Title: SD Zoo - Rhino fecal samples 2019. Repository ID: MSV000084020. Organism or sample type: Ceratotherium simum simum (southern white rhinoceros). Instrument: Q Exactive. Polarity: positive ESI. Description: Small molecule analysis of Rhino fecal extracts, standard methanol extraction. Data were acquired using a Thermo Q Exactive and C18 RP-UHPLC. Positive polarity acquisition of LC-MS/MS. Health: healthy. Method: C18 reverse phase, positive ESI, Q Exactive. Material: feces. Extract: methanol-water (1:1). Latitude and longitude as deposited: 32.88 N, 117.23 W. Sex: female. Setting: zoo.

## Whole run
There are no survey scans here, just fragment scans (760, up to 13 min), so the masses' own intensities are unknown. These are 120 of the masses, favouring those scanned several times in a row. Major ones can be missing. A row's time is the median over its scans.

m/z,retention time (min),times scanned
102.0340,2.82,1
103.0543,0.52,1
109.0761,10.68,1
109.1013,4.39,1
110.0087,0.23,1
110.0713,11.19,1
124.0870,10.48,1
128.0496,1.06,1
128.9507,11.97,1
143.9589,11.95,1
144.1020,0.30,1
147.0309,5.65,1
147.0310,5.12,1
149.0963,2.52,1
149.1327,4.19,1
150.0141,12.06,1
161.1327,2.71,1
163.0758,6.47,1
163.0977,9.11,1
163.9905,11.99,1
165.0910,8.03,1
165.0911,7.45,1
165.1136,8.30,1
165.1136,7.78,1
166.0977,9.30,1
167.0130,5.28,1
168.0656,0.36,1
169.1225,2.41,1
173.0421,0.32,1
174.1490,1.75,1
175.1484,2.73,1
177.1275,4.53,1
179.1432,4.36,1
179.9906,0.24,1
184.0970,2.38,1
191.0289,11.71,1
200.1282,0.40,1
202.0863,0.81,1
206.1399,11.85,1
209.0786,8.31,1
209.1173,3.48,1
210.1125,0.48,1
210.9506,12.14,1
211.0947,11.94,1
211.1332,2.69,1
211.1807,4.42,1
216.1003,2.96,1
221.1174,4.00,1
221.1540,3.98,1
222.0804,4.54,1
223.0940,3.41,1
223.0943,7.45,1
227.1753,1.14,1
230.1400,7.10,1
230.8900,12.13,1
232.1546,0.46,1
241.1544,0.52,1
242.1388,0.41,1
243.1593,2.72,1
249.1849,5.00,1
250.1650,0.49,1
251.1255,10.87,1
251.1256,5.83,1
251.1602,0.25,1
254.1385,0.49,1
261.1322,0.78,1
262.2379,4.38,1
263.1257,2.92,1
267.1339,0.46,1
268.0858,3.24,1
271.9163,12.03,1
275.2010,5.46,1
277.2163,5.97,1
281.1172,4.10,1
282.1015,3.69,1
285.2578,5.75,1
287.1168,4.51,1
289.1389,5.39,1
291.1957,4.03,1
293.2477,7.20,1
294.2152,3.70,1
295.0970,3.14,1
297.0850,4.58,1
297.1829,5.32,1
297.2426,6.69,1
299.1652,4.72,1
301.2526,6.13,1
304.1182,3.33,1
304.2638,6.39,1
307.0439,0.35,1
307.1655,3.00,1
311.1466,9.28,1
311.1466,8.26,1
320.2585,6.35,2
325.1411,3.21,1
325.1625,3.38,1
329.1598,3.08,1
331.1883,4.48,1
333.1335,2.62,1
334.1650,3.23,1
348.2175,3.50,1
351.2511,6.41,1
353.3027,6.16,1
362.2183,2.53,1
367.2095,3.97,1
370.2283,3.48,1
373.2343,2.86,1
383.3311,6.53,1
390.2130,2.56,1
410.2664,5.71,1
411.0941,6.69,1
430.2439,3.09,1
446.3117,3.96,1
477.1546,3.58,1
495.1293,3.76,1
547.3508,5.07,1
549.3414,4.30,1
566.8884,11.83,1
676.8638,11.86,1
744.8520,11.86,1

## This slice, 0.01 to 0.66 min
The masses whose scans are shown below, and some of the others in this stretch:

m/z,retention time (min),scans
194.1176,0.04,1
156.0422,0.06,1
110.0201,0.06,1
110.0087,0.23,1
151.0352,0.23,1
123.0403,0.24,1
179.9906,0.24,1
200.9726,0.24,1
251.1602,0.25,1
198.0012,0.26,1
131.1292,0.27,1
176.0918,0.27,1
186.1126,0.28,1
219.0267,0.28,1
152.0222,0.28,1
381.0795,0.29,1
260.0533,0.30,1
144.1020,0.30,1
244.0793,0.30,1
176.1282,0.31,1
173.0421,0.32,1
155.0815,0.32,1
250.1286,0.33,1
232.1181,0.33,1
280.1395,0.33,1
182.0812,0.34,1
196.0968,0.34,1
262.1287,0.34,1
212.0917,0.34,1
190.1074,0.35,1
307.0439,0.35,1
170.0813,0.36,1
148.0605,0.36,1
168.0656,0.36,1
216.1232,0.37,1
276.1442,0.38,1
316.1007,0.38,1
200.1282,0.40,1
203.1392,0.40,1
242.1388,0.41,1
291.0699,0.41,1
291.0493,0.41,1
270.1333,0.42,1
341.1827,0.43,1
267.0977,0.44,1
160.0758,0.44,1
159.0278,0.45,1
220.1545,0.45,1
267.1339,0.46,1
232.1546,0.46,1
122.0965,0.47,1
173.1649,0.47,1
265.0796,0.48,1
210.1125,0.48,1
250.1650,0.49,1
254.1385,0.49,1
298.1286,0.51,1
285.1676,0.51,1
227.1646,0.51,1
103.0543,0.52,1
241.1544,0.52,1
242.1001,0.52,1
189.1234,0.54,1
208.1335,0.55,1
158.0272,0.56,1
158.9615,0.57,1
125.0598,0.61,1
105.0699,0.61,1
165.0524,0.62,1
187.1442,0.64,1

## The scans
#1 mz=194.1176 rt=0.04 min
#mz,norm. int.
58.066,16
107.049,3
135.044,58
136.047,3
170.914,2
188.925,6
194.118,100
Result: Tentatively (4-carboxyphenyl)methyl-trimethylazanium, C[N+](C)(C)Cc1ccc(C(=O)O)cc1 (C11H16NO2, [M]+).
Assigned peaks:
58.066 C3H8N+
107.049 C7H7O+ (loss of C4H9NO)
135.044 C8H7O2+ (loss of C3H9N)
194.118 C11H16NO2+ (precursor)
Ranked candidates for C11H16NO2 [M]+:
(4-carboxyphenyl)methyl-trimethylazanium, C[N+](C)(C)Cc1ccc(C(=O)O)cc1: 0.57
(3-carboxyphenyl)methyl-trimethylazanium, C[N+](C)(C)Cc1cccc(C(=O)O)c1: 0.06
none of these: 0.37

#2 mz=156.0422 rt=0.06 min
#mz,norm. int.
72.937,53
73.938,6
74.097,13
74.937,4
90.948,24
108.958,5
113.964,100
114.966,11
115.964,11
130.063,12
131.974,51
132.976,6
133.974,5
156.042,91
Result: Reads as inorganic or metal-containing ion. This scan alone may not settle the call.

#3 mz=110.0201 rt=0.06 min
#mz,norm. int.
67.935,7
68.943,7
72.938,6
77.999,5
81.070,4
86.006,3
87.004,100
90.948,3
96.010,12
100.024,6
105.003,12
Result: Reads as inorganic or metal-containing ion.

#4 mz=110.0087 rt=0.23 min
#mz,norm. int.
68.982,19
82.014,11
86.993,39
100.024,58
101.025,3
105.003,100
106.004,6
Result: Probably not a sample metabolite as such: magnesium adduct ion, MgC3H4NO2+.

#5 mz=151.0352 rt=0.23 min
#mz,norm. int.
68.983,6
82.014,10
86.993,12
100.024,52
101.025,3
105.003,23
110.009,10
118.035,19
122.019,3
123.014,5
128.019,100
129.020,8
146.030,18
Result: Probably not a sample metabolite as such: magnesium adduct ion, MgC5H7N2O2+.

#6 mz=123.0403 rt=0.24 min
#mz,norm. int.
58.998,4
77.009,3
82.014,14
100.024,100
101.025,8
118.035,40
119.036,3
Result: Probably not a sample metabolite as such: magnesium adduct ion, MgC4H7N2O+.

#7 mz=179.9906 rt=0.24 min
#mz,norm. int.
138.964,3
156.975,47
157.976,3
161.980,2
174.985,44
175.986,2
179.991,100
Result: Reads as inorganic or metal-containing ion.

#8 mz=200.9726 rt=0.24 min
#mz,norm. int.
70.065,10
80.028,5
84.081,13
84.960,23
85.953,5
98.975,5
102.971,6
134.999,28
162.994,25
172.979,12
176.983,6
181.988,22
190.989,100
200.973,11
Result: Probably not a sample metabolite as such: magnesium adduct ion, MgC8H3NO2S+.

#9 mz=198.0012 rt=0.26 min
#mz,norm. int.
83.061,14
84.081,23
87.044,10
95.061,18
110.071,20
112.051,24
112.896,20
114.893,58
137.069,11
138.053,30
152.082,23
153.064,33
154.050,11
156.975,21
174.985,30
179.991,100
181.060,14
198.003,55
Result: Tentative composition C5H5NNaO6+. This scan alone may not settle the call.

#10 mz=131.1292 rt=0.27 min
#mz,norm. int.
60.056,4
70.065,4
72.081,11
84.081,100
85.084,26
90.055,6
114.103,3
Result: [M+H]+ of C5H14N4, probably Agmatine, N=C(N)NCCCCN.

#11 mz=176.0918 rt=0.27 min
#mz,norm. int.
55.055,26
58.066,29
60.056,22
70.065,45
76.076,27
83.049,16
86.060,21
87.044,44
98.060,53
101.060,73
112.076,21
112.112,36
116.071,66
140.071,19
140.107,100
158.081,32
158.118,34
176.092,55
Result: Ion C7H14NO4+, likely [M+H]+ of C7H13NO4; structure open.
Assigned peaks:
55.055 C4H7+
58.066 C3H8N+
70.065 C4H8N+
76.076 C3H10NO+
83.049 C5H7O+ (loss of C2H7NO3)
86.060 C4H8NO+ (loss of C3H6O3)
87.044 C4H7O2+ (loss of C3H7NO2)
98.060 C5H8NO+ (loss of C2H6O3)
101.060 C5H9O2+ (loss of C2H5NO2)
112.076 C6H10NO+ (loss of CH2O2 + H2O)
116.071 C5H10NO2+ (loss of C2H4O2)
140.071 C7H10NO2+ (loss of 2 H2O)
158.081 C7H12NO3+ (loss of H2O)
176.092 C7H14NO4+ (precursor)
Ranked candidates for C7H13NO4 [M+H]+:
Spermidic acid, O=C(O)CCCNCCC(=O)O: 0.15
CC(CC(=O)O)NC(C)C(=O)O: 0.05
none of these: 0.80

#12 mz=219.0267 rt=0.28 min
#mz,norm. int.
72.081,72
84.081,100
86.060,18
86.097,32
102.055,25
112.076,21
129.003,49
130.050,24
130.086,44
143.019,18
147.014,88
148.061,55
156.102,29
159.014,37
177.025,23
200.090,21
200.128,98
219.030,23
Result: Small ions: 130.050 C5H8NO3+, 102.055 C4H8NO2+, 86.060 C4H8NO+. Formula: undetermined. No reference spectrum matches.

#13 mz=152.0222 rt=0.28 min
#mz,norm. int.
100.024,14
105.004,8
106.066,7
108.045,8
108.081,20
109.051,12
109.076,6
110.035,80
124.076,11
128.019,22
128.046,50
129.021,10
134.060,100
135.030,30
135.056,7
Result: Tentative composition C4H7KN3O+. Another ion of the same compound would help confirm this.

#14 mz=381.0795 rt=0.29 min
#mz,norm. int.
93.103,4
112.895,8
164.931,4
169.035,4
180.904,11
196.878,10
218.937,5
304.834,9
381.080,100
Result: Reads as inorganic or metal-containing ion.

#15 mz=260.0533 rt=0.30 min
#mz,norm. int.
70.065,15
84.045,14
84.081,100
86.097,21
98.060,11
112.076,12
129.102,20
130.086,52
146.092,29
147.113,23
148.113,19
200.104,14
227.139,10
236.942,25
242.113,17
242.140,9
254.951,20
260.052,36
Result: Tentative composition C8H15KNO6+. Another ion of the same compound would help confirm this.
Assigned peaks:
70.065 C4H8N+
84.045 C4H6NO+
84.081 C5H10N+
86.097 C5H12N+
98.060 C5H8NO+
112.076 C6H10NO+
130.086 C6H12NO2+
260.052 C8H15KNO6+ (precursor)

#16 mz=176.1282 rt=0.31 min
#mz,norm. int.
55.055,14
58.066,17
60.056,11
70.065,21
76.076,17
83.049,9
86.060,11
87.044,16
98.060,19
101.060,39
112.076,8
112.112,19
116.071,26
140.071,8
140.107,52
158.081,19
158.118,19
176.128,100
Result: Tentatively 5-(2-hydroxypropylamino)pentanoic acid, CC(O)CNCCCCC(=O)O (C8H17NO3, [M+H]+).
Assigned peaks:
55.055 C4H7+
58.066 C3H8N+
70.065 C4H8N+
76.076 C3H10NO+
83.049 C5H7O+
86.060 C4H8NO+ (loss of C4H10O2)
87.044 C4H7O2+ (loss of C4H11NO)
98.060 C5H8NO+
101.060 C5H9O2+ (loss of C3H9NO)
112.076 C6H10NO+
112.112 C7H14N+ (loss of CH2O2 + H2O)
116.071 C5H10NO2+ (loss of C3H8O)
140.107 C8H14NO+ (loss of 2 H2O)
158.118 C8H16NO2+ (loss of H2O)
176.128 C8H18NO3+ (precursor)
Ranked candidates for C8H17NO3 [M+H]+:
5-(2-hydroxypropylamino)pentanoic acid, CC(O)CNCCCCC(=O)O: 0.61
5-(3-hydroxypropylamino)pentanoic acid, O=C(O)CCCCNCCCO: 0.09
none of these: 0.30

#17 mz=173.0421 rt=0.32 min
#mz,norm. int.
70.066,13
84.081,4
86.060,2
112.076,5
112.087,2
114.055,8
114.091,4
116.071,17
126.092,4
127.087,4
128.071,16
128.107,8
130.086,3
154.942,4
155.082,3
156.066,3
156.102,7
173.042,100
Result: Formula: undetermined. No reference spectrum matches.

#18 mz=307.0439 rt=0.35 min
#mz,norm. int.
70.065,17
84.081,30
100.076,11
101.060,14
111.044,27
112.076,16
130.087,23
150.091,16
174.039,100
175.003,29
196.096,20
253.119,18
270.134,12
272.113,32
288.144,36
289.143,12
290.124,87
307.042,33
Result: Precursor loses C5H8O4 to 175.003. Small ions: 130.087 C6H12NO2+, 111.044 C6H7O2+, 101.060 C5H9O2+, 100.076 C5H10NO+, 84.081 C5H10N+, 70.065 C4H8N+. Formula: undetermined. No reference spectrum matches.

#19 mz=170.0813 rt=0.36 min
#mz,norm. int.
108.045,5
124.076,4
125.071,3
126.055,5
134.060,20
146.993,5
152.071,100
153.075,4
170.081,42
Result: [M+H]+ of C8H11NO3, probably pyridoxine, Cc1ncc(CO)c(CO)c1O.
Assigned peaks:
108.045 C6H6NO+ (loss of C2H6O2)
126.055 C6H8NO2+ (loss of C2H4O)
134.060 C8H8NO+ (loss of 2 H2O)
152.071 C8H10NO2+ (loss of H2O)
170.081 C8H12NO3+ (precursor)
Ranked candidates for C8H11NO3 [M+H]+:
pyridoxine, Cc1ncc(CO)c(CO)c1O: 0.79
none of these: 0.21

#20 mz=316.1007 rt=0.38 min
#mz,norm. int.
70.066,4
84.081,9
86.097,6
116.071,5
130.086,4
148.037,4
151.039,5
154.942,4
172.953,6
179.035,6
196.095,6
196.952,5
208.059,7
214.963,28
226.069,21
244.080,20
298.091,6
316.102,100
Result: The ion is C11H19NNaO8+.
Assigned peaks:
70.066 C4H8N+
84.081 C5H10N+
86.097 C5H12N+
116.071 C5H10NO2+
130.086 C6H12NO2+
148.037 C6H7NNaO2+
151.039 C8H7O3+
179.035 C9H7O4+
196.095 C8H15NNaO3+
208.059 C8H11NNaO4+
226.069 C8H13NNaO5+ (loss of C3H6O3)
244.080 C8H15NNaO6+ (loss of C3H4O2)
316.102 C11H19NNaO8+ (precursor)

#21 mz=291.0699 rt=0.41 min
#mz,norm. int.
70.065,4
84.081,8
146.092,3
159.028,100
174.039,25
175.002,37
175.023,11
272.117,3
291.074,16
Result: [M+Na]+ of C10H12N4O5, probably Inosine, O=c1nc[nH]c2c1ncn2C1OC(CO)C(O)C1O. Likely class: Purine nucleosides.
Assigned peaks:
84.081 C5H10N+
159.028 C5H4N4NaO+
174.039 C4H6N4O4+•
175.023 C5H4N4NaO2+
Ranked candidates for C10H12N4O5 [M+Na]+:
Inosine, O=c1nc[nH]c2c1ncn2C1OC(CO)C(O)C1O: 0.79
none of these: 0.21

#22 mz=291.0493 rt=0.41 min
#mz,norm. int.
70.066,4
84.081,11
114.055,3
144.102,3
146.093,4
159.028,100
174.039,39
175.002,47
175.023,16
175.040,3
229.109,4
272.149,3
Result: Tentatively Deoxyinosine, O=c1[nH]cnc2c1ncn2C1CC(O)C(CO)O1 (C10H12N4O4, [M+K]+).
Assigned peaks:
84.081 C5H10N+
174.039 C4H6N4O4+•
Ranked candidates for C10H12N4O4 [M+K]+:
Deoxyinosine, O=c1[nH]cnc2c1ncn2C1CC(O)C(CO)O1: 0.60
none of these: 0.40

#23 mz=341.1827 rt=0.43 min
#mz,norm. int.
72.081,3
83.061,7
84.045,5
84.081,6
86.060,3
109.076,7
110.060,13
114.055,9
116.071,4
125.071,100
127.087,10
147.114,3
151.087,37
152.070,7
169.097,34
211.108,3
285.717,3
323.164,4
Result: Small ions: 169.097 C8H13N2O2+, 151.087 C8H11N2O+, 127.087 C6H11N2O+, 125.071 C6H9N2O+, 114.055 C5H8NO2+, 110.060 C6H8NO+, 109.076 C6H9N2+, 84.081 C5H10N+, 84.045 C4H6NO+, 83.061 C4H7N2+. Candidate ion formulas, none certain: C15H25N4O5+, score 0.10. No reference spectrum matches.

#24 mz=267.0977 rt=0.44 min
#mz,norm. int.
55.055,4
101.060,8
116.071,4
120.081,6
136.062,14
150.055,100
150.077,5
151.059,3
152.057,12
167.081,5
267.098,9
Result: Small ions: 167.081 C8H11N2O2+, 136.062 C5H6N5+, 120.081 C8H10N+, 101.060 C5H9O2+. Candidate ion formulas, none certain: C12H15N2O5+, score 0.46. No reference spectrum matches.

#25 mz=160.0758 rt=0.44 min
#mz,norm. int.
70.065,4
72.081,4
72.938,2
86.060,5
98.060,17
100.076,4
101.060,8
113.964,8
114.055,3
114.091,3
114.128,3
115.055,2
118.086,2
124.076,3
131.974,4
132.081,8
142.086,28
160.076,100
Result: The ion is C10H10NO+.

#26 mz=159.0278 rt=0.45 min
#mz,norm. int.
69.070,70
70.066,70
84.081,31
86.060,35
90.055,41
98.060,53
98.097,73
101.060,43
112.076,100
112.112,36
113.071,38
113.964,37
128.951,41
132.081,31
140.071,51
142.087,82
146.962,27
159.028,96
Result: Formula: undetermined. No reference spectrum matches.

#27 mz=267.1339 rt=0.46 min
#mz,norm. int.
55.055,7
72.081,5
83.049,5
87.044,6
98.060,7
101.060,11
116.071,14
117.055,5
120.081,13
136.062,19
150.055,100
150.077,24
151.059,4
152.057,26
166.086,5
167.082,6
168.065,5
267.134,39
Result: Tentative composition C13H19N2O4+. Another ion of the same compound would help confirm this.
Assigned peaks:
55.055 C4H7+
72.081 C4H10N+
83.049 C5H7O+
87.044 C4H7O2+
98.060 C5H8NO+
101.060 C5H9O2+
116.071 C5H10NO2+
117.055 C5H9O3+
120.081 C8H10N+
150.055 C8H8NO2+
150.077 C5H12NO4+
166.086 C9H12NO2+
167.082 C8H11N2O2+
168.065 C8H10NO3+ (loss of C5H9NO)
267.134 C13H19N2O4+ (precursor)

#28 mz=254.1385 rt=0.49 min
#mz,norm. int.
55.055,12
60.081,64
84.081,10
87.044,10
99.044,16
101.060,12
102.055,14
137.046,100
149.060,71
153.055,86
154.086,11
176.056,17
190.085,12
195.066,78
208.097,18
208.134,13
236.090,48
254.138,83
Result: Tentative composition C13H20NO4+. This scan alone may not settle the call.
Assigned peaks:
55.055 C4H7+
60.081 C3H10N+
84.081 C5H10N+
87.044 C4H7O2+
99.044 C5H7O2+
101.060 C5H9O2+
102.055 C4H8NO2+
149.060 C9H9O2+
153.055 C8H9O3+
154.086 C8H12NO2+
195.066 C10H11O4+ (loss of C3H9N)
208.097 C11H14NO3+ (loss of C2H6O)
208.134 C12H18NO2+ (loss of CH2O2)
254.138 C13H20NO4+ (precursor)

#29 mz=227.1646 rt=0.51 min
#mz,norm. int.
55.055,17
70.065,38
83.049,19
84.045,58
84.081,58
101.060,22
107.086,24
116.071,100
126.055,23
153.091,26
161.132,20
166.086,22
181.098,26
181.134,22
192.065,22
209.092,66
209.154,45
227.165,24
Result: Precursor loses H2O to 209.154. Small ions: 161.132 C12H17+, 153.091 C9H13O2+, 107.086 C8H11+, 101.060 C5H9O2+, 83.049 C5H7O+. Formula: undetermined. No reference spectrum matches.

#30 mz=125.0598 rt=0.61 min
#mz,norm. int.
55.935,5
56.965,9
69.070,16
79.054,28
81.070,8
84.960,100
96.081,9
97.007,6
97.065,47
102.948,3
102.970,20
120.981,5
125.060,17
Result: Tentative composition C7H9O2+. Some main peaks are unassigned, so the spectrum may be mixed.

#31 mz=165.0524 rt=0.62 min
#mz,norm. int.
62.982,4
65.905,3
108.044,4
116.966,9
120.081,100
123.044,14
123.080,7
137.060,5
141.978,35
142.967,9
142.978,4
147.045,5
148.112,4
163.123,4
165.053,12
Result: Small ions: 123.044 C7H7O2+. Formula: undetermined. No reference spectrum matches.

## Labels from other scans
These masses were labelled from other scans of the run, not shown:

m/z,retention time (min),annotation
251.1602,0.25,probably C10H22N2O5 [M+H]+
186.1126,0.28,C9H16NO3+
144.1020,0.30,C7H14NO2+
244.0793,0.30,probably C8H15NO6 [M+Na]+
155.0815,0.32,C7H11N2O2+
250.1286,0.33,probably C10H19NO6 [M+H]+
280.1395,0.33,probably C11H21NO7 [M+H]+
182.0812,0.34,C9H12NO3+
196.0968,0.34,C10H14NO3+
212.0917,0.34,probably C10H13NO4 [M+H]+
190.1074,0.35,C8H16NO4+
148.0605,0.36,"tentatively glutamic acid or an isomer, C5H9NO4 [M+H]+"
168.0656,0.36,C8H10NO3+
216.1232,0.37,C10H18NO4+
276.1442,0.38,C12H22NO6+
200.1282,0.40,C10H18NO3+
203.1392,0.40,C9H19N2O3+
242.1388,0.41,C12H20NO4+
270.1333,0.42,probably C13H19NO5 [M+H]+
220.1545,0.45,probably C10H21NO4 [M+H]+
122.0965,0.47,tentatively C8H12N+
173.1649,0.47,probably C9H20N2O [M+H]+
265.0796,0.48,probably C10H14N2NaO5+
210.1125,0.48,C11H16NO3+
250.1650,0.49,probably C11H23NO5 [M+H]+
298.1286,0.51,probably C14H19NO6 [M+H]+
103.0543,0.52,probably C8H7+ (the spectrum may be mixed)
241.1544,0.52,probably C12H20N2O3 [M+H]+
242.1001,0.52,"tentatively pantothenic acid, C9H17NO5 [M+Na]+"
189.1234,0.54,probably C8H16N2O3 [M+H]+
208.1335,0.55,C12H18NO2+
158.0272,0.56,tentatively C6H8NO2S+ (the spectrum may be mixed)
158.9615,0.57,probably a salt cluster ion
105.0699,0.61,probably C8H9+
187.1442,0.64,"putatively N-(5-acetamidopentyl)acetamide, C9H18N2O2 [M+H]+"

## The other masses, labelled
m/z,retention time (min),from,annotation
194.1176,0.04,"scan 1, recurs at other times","tentatively (4-carboxyphenyl)methyl-trimethylazanium, C11H16NO2 [M]+, usually a lab contaminant (perhaps background, or a peak's tail)"
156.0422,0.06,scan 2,probably an inorganic or metal-containing ion
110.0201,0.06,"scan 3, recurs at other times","probably an inorganic or metal-containing ion (perhaps background, or a peak's tail)"
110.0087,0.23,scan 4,probably a magnesium adduct ion
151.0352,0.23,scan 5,probably a magnesium adduct ion
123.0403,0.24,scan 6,probably a magnesium adduct ion
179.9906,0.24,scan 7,probably an inorganic or metal-containing ion
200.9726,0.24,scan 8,probably a magnesium adduct ion
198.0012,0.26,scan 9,tentatively C5H5NNaO6+
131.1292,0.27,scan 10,"likely Agmatine, C5H14N4 [M+H]+"
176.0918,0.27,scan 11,probably C7H13NO4 [M+H]+
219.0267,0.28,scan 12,unassigned
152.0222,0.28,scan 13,tentatively C4H7KN3O+
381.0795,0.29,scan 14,probably an inorganic or metal-containing ion
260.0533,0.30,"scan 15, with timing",probably [M+K]+ of the molecule that gives 244.0793 (C8H15NO6)
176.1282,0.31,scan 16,"tentatively 5-(2-hydroxypropylamino)pentanoic acid, C8H17NO3 [M+H]+"
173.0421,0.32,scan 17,unassigned
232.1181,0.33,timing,probably [M+H-H2O]+ of the molecule that gives 250.1286 (C10H19NO6)
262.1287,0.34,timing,probably [M+H-H2O]+ of the molecule that gives 280.1395 (C11H21NO7)
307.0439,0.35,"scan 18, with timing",probably [M+K]+ of the molecule that gives 291.0699 (likely Inosine)
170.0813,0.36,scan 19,"likely pyridoxine, C8H11NO3 [M+H]+"
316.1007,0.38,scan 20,C11H19NNaO8+
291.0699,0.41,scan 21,"likely Inosine, C10H12N4O5 [M+Na]+"
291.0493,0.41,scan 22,"tentatively Deoxyinosine, C10H12N4O4 [M+K]+"
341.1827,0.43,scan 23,unassigned
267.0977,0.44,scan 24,unassigned
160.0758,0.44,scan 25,probably C10H10NO+
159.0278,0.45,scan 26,unassigned
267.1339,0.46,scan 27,tentatively C13H19N2O4+
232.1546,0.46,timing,probably [M+H-H2O]+ of the molecule that gives 250.1650 (C11H23NO5)
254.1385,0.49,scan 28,tentatively C13H20NO4+
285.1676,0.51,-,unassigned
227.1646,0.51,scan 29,unassigned
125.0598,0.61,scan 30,tentatively C7H9O2+ (the spectrum may be mixed)
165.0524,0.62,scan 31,unassigned

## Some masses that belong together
- At 0.30 min, 2 masses probably come from one molecule, C8H15NO6: 244.0793 [M+Na]+ and 260.0533 [M+K]+.
- At 0.33 min, 2 masses probably come from one molecule, C10H19NO6: 250.1286 [M+H]+ and 232.1181 [M+H-H2O]+.
- At 0.33 min, 2 masses probably come from one molecule, C11H21NO7: 280.1395 [M+H]+ and 262.1287 [M+H-H2O]+.
- At 0.41 min, 2 masses probably come from one molecule, likely Inosine (C10H12N4O5): 291.0699 [M+Na]+ and 307.0439 [M+K]+.
- At 0.49 min, 2 masses probably come from one molecule, C11H23NO5: 250.1650 [M+H]+ and 232.1546 [M+H-H2O]+.